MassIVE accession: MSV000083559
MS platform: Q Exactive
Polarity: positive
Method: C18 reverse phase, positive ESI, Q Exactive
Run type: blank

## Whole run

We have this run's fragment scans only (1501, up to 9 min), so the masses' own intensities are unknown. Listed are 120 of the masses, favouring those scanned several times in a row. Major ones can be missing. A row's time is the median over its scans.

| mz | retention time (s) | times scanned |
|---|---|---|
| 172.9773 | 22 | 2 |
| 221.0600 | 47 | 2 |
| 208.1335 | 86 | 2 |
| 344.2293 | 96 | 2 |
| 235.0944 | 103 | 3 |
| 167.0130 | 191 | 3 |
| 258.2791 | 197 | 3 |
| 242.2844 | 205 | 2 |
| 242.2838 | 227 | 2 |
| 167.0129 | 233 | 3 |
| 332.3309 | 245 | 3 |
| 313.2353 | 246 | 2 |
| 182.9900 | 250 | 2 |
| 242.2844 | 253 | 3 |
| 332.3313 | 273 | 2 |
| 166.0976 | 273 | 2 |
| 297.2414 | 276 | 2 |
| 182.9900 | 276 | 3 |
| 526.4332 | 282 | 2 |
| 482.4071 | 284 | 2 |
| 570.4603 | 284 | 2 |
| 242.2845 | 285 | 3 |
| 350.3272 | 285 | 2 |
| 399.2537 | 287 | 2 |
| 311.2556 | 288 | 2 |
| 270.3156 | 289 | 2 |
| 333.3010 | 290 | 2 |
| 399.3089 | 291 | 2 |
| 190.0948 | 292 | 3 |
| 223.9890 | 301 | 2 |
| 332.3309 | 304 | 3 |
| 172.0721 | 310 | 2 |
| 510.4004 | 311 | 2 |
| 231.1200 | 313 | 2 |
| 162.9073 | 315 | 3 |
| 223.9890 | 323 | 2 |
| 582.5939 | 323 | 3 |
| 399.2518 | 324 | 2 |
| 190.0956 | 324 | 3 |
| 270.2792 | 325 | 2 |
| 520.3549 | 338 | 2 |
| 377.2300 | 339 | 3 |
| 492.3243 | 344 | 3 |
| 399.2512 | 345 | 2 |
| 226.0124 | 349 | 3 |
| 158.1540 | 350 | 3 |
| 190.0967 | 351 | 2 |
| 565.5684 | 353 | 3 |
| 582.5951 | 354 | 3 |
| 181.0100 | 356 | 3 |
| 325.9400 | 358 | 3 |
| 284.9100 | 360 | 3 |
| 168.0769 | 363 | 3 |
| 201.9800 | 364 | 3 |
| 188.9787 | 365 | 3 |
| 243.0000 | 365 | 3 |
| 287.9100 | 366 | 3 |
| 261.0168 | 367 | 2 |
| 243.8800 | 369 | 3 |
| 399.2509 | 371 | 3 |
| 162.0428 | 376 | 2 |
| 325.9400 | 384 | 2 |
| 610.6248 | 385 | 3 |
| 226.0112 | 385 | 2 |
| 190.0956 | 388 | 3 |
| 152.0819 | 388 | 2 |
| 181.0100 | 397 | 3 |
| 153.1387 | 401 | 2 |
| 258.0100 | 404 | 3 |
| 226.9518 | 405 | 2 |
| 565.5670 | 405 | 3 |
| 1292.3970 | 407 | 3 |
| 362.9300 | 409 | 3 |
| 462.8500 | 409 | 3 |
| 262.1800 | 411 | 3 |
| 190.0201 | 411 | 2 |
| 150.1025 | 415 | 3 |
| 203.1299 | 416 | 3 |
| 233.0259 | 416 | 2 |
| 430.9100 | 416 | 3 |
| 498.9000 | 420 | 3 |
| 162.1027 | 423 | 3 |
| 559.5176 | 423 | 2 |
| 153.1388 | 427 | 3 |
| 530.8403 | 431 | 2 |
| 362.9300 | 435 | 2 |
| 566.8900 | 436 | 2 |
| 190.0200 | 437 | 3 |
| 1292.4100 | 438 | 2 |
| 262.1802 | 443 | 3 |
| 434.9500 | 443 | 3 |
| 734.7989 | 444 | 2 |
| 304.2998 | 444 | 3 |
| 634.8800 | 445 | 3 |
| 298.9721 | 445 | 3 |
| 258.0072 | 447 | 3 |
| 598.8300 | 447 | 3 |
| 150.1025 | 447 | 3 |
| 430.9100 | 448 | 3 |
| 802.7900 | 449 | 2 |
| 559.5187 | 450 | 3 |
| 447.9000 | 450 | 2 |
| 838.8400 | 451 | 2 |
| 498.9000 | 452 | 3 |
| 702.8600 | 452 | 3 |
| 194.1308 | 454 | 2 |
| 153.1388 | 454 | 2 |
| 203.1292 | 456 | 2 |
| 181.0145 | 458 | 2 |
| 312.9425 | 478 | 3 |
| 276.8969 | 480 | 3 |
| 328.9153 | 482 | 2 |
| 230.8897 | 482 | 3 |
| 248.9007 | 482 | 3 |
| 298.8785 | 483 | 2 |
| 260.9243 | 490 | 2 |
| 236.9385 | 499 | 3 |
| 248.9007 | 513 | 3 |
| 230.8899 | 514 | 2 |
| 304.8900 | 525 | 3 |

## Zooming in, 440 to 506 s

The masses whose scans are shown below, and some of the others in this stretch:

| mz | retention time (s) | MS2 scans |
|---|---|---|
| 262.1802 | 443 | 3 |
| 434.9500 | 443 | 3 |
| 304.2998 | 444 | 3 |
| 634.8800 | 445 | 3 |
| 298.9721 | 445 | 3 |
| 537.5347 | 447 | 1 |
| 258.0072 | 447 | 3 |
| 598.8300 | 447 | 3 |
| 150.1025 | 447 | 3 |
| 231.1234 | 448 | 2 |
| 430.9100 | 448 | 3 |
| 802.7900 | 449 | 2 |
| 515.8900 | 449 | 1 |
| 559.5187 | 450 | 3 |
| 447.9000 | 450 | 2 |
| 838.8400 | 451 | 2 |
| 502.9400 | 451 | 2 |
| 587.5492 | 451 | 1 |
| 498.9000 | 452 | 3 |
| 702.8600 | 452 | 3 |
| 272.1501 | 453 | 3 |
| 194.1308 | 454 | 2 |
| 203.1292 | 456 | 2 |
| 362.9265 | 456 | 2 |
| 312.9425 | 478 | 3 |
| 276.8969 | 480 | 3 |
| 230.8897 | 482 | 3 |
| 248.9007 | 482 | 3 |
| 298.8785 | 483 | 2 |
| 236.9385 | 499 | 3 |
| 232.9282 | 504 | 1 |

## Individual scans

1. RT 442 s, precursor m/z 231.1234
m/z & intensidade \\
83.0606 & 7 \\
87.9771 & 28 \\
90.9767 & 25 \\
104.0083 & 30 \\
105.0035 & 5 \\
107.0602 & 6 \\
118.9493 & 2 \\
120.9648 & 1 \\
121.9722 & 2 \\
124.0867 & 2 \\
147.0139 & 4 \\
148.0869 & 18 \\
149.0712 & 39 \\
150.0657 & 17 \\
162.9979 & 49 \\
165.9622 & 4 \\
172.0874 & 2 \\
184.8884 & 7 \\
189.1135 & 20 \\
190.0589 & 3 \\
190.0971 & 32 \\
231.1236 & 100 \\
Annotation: Tentative composition C12H15N4O+. The call may need more than this one scan.

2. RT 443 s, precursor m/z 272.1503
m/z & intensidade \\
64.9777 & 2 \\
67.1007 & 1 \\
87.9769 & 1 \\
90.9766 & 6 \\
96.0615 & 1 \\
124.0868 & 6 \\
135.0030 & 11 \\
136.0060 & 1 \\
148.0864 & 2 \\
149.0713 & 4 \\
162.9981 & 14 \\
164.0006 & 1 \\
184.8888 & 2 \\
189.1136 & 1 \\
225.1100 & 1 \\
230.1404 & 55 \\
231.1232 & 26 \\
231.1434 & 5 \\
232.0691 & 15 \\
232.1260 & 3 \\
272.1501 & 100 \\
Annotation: Formula candidates: C13H22NO5+ 0.15. Mass differences fit C2H2O to 230.1404.

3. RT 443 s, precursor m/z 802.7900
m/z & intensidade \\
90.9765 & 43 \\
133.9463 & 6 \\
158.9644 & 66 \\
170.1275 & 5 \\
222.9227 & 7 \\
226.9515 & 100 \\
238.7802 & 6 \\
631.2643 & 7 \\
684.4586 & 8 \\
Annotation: Likely salt cluster ion: C9H13O20Cl2Na11K+. Estimated probability 0.70.

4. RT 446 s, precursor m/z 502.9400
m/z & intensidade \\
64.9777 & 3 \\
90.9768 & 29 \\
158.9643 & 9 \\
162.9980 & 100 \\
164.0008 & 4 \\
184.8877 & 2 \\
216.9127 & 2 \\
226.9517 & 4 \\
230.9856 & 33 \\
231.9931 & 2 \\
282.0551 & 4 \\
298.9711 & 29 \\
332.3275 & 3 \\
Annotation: Likely inorganic or metal-containing ion. Estimated probability 0.80.

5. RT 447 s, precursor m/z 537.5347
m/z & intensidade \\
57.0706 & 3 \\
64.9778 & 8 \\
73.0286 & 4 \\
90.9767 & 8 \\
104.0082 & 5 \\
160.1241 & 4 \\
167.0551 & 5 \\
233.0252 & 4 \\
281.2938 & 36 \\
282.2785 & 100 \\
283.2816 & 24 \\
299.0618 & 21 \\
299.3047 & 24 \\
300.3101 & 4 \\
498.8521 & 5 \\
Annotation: Likely N-[2-(hexadecanoylamino)ethyl]hexadecanamide, CCCCCCCCCCCCCCCC(=O)NCCNC(=O)CCCCCCCCCCCCCCC or a close isomer (C34H68N2O2, [M+H]+). Estimated probability 0.70. Class: Fatty Acyls.
Fragment ions:
  m/z 299.3047 C18H39N2O+
  m/z 282.2785 C18H36NO+
  m/z 281.2938 C18H37N2+

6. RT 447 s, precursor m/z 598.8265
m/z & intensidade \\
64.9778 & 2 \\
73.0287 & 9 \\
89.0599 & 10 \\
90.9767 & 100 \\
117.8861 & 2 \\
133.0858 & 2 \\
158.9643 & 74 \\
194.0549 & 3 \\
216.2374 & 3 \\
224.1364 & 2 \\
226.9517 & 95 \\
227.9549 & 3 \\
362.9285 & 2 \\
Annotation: Likely inorganic or metal-containing ion. Estimated probability 0.80.

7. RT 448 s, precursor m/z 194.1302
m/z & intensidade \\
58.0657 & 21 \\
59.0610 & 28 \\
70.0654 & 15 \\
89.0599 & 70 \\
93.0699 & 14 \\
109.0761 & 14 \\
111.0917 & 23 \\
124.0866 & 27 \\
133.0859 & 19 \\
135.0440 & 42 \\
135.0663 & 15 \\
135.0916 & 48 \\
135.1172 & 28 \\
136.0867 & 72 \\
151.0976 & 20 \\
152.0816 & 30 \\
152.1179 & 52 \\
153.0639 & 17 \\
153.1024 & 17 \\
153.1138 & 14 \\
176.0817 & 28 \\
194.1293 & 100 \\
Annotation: Tentative composition C10H16N3O+. The call may need more than this one scan. Estimated probability 0.67.
Fragment ions:
  m/z 194.1293 C10H16N3O+ (precursor)
  m/z 153.1024 C8H13N2O+
  m/z 152.1179 C8H14N3+
  m/z 152.0816 C7H10N3O+
  m/z 136.0867 C7H10N3+
  m/z 135.0916 C8H11N2+
  m/z 124.0866 C6H10N3+
  m/z 111.0917 C6H11N2+
  m/z 109.0761 C6H9N2+
  m/z 93.0699 C7H9+
  m/z 70.0654 C4H8N+
  m/z 59.0610 C2H7N2+
  m/z 58.0657 C3H8N+

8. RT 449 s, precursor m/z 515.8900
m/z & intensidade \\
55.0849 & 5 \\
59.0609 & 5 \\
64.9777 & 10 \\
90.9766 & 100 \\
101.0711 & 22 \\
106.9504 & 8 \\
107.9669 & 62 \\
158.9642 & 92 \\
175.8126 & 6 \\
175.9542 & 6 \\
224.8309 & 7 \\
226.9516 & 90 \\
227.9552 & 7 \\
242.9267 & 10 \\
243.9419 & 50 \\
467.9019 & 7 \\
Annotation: Likely inorganic or metal-containing ion. Estimated probability 0.80.

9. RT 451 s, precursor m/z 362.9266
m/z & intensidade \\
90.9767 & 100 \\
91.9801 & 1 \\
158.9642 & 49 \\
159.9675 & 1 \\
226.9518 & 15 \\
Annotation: Likely salt cluster ion. Estimated probability 0.94.

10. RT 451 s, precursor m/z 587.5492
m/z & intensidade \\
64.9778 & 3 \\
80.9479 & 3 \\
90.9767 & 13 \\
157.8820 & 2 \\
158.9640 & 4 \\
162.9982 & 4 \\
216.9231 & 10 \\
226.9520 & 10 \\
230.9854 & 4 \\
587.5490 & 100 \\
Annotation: Likely inorganic or metal-containing ion. Estimated probability 0.80.

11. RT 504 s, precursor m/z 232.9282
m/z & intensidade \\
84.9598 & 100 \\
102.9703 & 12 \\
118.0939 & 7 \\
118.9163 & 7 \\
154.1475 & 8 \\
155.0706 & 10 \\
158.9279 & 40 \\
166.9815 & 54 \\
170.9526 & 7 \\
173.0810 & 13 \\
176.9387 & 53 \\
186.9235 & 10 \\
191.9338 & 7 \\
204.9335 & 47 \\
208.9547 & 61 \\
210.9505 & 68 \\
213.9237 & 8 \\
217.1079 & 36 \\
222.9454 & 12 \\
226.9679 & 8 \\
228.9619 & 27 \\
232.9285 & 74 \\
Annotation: Likely inorganic or metal-containing ion. Estimated probability 0.80.

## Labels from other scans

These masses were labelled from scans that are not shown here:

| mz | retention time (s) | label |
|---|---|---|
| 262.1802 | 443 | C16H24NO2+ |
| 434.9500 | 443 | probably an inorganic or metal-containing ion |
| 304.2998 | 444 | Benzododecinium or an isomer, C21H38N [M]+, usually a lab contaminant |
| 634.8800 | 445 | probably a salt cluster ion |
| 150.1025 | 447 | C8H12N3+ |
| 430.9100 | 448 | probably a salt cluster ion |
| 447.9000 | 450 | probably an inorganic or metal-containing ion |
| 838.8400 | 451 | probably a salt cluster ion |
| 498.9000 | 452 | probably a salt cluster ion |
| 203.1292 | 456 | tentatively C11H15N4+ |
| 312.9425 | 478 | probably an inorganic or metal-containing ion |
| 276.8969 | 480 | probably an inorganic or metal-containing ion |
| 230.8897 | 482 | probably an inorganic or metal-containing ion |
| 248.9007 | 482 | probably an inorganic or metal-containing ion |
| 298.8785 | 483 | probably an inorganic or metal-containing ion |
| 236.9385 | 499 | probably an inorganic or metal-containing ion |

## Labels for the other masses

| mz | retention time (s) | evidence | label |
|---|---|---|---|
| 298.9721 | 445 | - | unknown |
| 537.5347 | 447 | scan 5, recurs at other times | likely N-[2-(hexadecanoylamino)ethyl]hexadecanamide or an isomer, C34H68N2O2 [M+H]+, usually a lab contaminant (perhaps background, or a peak's tail) |
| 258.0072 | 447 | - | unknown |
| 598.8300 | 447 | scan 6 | probably an inorganic or metal-containing ion |
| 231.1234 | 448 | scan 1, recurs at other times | tentatively C12H15N4O+ (perhaps background, or a peak's tail) |
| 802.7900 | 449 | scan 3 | probably a salt cluster ion |
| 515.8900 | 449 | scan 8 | probably an inorganic or metal-containing ion |
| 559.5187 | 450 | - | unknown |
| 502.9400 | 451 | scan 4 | probably an inorganic or metal-containing ion |
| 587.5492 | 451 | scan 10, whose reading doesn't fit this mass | unknown |
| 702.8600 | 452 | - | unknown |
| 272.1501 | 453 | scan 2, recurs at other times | unknown (perhaps background, or a peak's tail) |
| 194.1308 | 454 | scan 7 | tentatively C10H16N3O+ |
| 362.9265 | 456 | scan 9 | probably a salt cluster ion |
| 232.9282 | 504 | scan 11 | probably an inorganic or metal-containing ion |